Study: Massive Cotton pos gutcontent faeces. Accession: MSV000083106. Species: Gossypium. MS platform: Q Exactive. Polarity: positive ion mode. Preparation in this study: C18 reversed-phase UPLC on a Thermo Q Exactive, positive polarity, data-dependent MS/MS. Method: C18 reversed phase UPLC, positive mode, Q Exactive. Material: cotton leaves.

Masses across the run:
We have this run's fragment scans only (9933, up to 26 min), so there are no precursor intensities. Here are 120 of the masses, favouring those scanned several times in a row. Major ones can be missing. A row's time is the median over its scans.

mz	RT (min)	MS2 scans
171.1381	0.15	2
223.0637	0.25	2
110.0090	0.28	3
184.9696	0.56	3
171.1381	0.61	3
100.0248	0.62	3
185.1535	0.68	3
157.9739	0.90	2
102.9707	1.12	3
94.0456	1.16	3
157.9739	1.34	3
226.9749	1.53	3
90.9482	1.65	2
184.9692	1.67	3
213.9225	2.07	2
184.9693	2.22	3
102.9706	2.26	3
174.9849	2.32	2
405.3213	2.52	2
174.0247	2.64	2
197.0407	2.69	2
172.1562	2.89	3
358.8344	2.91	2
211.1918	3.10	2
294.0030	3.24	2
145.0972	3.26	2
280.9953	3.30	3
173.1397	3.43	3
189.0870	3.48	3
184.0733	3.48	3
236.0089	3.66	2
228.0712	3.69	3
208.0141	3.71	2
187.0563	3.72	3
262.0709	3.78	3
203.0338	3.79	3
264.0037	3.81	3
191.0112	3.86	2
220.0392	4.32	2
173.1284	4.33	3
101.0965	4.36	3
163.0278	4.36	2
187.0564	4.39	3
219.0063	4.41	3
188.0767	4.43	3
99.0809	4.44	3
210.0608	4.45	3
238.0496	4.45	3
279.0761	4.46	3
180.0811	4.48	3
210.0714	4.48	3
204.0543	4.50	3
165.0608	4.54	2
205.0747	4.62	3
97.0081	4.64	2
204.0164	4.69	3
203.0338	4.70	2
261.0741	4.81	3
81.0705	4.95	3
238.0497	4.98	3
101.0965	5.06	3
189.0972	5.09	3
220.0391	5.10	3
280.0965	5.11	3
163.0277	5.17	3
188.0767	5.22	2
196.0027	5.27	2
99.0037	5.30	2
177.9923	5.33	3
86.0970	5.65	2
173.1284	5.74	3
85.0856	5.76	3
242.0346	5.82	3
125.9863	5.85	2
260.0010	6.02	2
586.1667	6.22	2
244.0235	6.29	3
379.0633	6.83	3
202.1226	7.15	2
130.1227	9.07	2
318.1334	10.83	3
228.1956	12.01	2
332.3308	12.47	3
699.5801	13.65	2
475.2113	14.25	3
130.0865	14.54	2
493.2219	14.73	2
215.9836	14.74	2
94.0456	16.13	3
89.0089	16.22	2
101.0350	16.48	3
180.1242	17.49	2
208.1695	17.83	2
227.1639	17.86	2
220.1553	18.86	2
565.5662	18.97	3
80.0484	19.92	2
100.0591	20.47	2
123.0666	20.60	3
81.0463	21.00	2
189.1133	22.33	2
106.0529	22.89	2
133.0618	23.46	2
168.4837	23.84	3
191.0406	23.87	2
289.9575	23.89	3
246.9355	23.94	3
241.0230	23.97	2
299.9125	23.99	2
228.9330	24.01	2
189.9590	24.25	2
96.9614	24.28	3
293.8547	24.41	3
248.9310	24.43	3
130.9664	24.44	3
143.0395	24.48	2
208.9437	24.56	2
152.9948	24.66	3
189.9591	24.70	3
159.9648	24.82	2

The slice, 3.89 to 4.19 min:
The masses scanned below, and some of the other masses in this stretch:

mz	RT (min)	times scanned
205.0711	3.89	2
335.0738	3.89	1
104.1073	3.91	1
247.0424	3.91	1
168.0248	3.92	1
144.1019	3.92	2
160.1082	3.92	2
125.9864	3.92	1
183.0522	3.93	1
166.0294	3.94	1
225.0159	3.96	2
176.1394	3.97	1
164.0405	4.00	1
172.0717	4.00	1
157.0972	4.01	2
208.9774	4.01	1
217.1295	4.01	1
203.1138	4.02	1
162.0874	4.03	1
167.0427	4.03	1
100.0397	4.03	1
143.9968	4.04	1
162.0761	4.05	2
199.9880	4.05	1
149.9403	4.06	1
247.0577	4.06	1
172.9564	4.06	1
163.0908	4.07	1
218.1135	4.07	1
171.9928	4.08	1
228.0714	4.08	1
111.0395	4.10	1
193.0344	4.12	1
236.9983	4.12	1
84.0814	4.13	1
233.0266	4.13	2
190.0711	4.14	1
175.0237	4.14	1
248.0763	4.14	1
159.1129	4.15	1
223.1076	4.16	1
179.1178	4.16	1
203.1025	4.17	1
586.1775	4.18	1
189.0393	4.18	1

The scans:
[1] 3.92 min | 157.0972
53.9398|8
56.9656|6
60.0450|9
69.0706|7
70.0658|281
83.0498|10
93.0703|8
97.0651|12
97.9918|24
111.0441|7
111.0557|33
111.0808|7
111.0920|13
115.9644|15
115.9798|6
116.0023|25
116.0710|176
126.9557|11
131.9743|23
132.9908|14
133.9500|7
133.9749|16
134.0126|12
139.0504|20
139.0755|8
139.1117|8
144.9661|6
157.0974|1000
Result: The ion is C7H13N2O2+. Estimated probability 0.94.
Assigned peaks:
- 70.0658 C4H8N+ loss of C3H5NO2
- 97.0651 C6H9O+ loss of CH4N2O
- 111.0557 C5H7N2O+ loss of C2H6O
- 111.0920 C6H11N2+ loss of CH2O2
- 116.0710 C5H10NO2+ loss of C2H3N
- 157.0974 C7H13N2O2+ precursor

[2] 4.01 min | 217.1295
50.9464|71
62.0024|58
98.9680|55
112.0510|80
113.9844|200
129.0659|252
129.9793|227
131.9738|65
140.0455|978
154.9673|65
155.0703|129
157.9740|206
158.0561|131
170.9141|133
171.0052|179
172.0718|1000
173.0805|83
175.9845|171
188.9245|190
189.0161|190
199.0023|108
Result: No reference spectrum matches. No formula scored well. Neutral losses: C2H7N to 172.0718, C3H9N to 158.0561. Fragments with one fitting formula: 172.0718 C6H10N3O3+, 129.0659 C5H9N2O2+, 112.0510 C4H6N3O+.

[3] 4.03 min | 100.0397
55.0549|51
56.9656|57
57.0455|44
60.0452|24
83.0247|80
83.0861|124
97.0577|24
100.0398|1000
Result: Tentative composition C4H6NO2+. Possibly formed in the source.

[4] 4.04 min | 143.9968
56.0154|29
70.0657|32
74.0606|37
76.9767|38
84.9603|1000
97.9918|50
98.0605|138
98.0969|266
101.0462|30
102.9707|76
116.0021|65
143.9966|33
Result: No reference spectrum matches. No formula scored well.

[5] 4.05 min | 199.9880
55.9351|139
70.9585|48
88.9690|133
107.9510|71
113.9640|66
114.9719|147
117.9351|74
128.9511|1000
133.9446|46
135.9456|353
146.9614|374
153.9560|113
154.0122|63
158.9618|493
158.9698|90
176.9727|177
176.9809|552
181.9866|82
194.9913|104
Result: Likely inorganic or metal-containing ion. Estimated probability 0.80.

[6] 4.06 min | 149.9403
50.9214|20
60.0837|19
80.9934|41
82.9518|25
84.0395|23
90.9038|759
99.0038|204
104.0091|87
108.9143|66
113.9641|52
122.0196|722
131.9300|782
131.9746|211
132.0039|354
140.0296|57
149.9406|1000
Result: Likely iron adduct ion: FeC2H5NOCl+. Estimated probability 0.79.

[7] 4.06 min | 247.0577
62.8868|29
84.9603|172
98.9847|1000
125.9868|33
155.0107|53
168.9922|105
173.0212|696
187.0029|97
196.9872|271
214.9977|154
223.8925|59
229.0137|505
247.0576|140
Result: Likely formula C6H15O8P ([M+H]+, ion C6H16O8P+). Estimated probability 0.86.
Assigned peaks:
- 98.9847 H4O4P+
- 155.0107 C3H8O5P+ loss of C3H8O3
- 173.0212 C3H10O6P+ loss of C3H6O2
- 247.0576 C6H16O8P+ precursor
Candidates for C6H15O8P [M+H]+, with the chance of each:
- 0.44 glycero-3-phospho-(1'-glycerol), O=P(O)(OCC(O)CO)OCC(O)CO
- 0.11 bis(1,3-dihydroxypropan-2-yl) hydrogen phosphate, O=P(O)(OC(CO)CO)OC(CO)CO
- 0.04 O=P(O)(OCC(O)CO)OC(CO)CO
- 0.41 none of these

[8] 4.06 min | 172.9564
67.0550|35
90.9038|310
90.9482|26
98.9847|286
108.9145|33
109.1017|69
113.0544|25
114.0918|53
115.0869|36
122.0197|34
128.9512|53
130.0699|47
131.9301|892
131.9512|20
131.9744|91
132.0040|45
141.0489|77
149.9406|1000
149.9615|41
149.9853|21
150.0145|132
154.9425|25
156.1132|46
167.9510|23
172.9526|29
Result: Likely inorganic or metal-containing ion. Estimated probability 0.80.

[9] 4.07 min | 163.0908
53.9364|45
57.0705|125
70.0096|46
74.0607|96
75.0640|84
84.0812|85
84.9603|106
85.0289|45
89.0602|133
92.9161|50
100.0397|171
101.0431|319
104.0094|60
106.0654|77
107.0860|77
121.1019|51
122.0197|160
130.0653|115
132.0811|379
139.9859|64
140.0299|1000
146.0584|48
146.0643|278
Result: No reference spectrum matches. No formula scored well. Neutral losses: NH3 to 146.0643. Fragments with one fitting formula: 84.0812 C5H10N+, 74.0607 C3H8NO+, 57.0705 C4H9+.

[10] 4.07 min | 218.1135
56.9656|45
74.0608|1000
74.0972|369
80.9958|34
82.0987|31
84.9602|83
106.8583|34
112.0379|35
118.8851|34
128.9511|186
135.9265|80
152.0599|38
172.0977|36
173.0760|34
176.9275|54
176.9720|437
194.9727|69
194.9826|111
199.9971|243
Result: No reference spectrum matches. No formula scored well. Fragments with one fitting formula: 74.0972 C4H12N+, 74.0608 C3H8NO+.

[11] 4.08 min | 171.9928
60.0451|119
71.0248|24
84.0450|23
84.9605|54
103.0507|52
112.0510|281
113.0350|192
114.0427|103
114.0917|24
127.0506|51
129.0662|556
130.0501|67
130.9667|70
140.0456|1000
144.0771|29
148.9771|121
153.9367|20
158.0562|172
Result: Likely inorganic or metal-containing ion. A better scan would help confirm this. Estimated probability 0.78.

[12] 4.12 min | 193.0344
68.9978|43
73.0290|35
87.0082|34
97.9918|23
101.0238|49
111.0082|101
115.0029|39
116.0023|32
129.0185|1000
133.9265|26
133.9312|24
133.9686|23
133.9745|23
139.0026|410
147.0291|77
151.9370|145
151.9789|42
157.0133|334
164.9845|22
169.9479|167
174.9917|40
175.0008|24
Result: Level 3: C6H8O7 | [M+H]+ | Citric acid or isomer | O=C(O)CC(O)(CC(=O)O)C(=O)O.
Assigned peaks:
- 68.9978 C3HO2+
- 111.0082 C5H3O3+
- 115.0029 C4H3O4+ loss of C2H6O3
- 129.0185 C5H5O4+ loss of CH2O2 + H2O
- 147.0291 C5H7O5+ loss of CH2O2
- 157.0133 C6H5O5+ loss of 2 H2O

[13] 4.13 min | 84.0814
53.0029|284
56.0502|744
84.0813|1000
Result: The ion is C5H10N+. Estimated probability 0.91.
Assigned peaks:
- 56.0502 C3H6N+ loss of C2H4
- 84.0813 C5H10N+ precursor
Candidates for C5H9N [M+H]+, with the chance of each:
- 0.16 Pentanenitrile, CCCCC#N
- 0.04 2-methyl-3-methylideneazetidine, C=C1CNC1C
- 0.80 none of these

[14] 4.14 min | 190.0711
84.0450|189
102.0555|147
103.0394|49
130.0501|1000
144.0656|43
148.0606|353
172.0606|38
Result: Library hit: N-acetyl-dl-glutamic acid; C7H11NO5; [M+H]+; CC(O)=NC(CCC(=O)O)C(=O)O.
Assigned peaks:
- 84.0450 C4H6NO+
- 102.0555 C4H8NO2+ loss of C3H4O3
- 130.0501 C5H8NO3+ loss of C2H4O2
- 144.0656 C6H10NO3+ loss of CH2O2
- 148.0606 C5H10NO4+ loss of C2H2O
- 172.0606 C7H10NO4+ loss of H2O

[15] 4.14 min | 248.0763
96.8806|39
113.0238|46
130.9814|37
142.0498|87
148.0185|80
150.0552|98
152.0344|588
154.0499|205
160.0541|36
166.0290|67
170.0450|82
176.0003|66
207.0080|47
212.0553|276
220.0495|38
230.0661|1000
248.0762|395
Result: Likely formula C9H13NO7 ([M+H]+, ion C9H14NO7+). Estimated probability 0.70.
Assigned peaks:
- 113.0238 C5H5O3+
- 142.0498 C6H8NO3+
- 150.0552 C8H8NO2+
- 152.0344 C7H6NO3+
- 154.0499 C7H8NO3+ loss of C2H6O4
- 170.0450 C7H8NO4+ loss of C2H6O3
- 212.0553 C9H10NO5+ loss of 2 H2O
- 230.0661 C9H12NO6+ loss of H2O
- 248.0762 C9H14NO7+ precursor
Candidates for C9H13NO7 [M+H]+, with the chance of each:
- 0.12 CC(=O)NC1C2OCC(C(=O)O)(O2)C(O)C1O
- 0.07 3-acetamido-3,5-dideoxy-lyxo-hept-6-ulopyranosuronic acid, CC(=O)NC1C(O)CC(O)(C(=O)O)OC1C=O
- 0.81 none of these

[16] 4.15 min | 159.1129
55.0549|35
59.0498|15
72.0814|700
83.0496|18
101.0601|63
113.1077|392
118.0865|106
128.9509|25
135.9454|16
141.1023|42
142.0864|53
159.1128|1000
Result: Likely formula C7H14N2O2 ([M+H]+, ion C7H15N2O2+). Estimated probability 0.99.
Assigned peaks:
- 55.0549 C4H7+
- 72.0814 C4H10N+ loss of C3H5NO2
- 101.0601 C5H9O2+ loss of C2H6N2
- 113.1077 C6H13N2+ loss of CH2O2
- 118.0865 C5H12NO2+ loss of C2H3N
- 141.1023 C7H13N2O+ loss of H2O
- 142.0864 C7H12NO2+ loss of NH3
- 159.1128 C7H15N2O2+ precursor
Candidates for C7H14N2O2 [M+H]+, with the chance of each:
- 0.16 CC(=N)NC(C(=O)O)C(C)C (in silico)
- 0.84 none of these

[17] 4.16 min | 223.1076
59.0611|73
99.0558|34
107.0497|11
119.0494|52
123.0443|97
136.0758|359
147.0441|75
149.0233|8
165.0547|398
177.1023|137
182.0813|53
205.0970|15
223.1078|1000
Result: Likely formula C11H14N2O3 ([M+H]+, ion C11H15N2O3+). Estimated probability 0.99.
Assigned peaks:
- 59.0611 C2H7N2+
- 99.0558 C4H7N2O+
- 119.0494 C8H7O+
- 123.0443 C7H7O2+
- 136.0758 C8H10NO+ loss of C3H5NO2
- 147.0441 C9H7O2+ loss of C2H8N2O
- 165.0547 C9H9O3+ loss of C2H6N2
- 177.1023 C10H13N2O+ loss of CH2O2
- 182.0813 C9H12NO3+ loss of C2H3N
- 223.1078 C11H15N2O3+ precursor
Candidates for C11H14N2O3 [M+H]+, with the chance of each:
- 0.11 CC(=N)NC(Cc1ccc(O)cc1)C(=O)O (in silico)
- 0.89 none of these

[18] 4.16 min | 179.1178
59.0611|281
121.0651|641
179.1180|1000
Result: The ion is C10H15N2O+. Estimated probability 0.99.
Assigned peaks:
- 59.0611 C2H7N2+
- 121.0651 C8H9O+ loss of C2H6N2
- 179.1180 C10H15N2O+ precursor

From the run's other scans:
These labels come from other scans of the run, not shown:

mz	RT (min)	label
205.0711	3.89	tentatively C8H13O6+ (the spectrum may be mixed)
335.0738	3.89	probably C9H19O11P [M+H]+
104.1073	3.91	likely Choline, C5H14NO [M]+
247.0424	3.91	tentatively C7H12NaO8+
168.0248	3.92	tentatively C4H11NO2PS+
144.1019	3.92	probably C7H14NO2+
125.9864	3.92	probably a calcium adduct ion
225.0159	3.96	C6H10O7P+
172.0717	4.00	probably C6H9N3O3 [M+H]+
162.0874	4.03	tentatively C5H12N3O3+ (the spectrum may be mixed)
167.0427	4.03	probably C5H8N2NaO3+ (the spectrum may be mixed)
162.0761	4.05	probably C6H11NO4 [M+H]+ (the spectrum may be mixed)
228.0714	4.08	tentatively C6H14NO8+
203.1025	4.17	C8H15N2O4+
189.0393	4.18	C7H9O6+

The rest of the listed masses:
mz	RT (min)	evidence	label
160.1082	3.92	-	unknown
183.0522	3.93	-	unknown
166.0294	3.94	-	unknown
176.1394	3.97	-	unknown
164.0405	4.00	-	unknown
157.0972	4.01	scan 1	C7H13N2O2+
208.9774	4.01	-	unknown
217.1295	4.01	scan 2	unknown
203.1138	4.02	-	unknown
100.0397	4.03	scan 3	tentatively C4H6NO2+
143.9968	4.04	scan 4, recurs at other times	unknown (perhaps background, or a peak's tail)
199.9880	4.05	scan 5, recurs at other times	probably an inorganic or metal-containing ion (perhaps background, or a peak's tail)
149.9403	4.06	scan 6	probably an iron adduct ion
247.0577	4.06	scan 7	probably C6H15O8P [M+H]+
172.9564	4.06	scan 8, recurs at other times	probably an inorganic or metal-containing ion (perhaps background, or a peak's tail)
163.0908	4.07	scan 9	unknown
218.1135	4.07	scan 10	unknown
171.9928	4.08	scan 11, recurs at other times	probably an inorganic or metal-containing ion (perhaps background, or a peak's tail)
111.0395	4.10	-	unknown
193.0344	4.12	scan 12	tentatively Citric acid or an isomer, C6H8O7 [M+H]+
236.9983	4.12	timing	probably [M+2Na-H]+ of the molecule that gives 193.0344 (tentatively Citric acid or an isomer)
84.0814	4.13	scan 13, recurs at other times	C5H10N+ (perhaps background, or a peak's tail)
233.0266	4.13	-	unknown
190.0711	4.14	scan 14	putatively N-acetyl-dl-glutamic acid, C7H11NO5 [M+H]+
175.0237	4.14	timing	probably [M+H-H2O]+ of the molecule that gives 193.0344 (tentatively Citric acid or an isomer)
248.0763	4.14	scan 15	probably C9H13NO7 [M+H]+
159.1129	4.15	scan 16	probably C7H14N2O2 [M+H]+
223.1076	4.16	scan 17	probably C11H14N2O3 [M+H]+
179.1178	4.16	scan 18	C10H15N2O+
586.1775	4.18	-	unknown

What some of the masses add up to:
- At 4.12 min, 3 masses probably come from one molecule, tentatively Citric acid or an isomer (C6H8O7): 193.0344 [M+H]+, 175.0237 [M+H-H2O]+ and 236.9983 [M+2Na-H]+.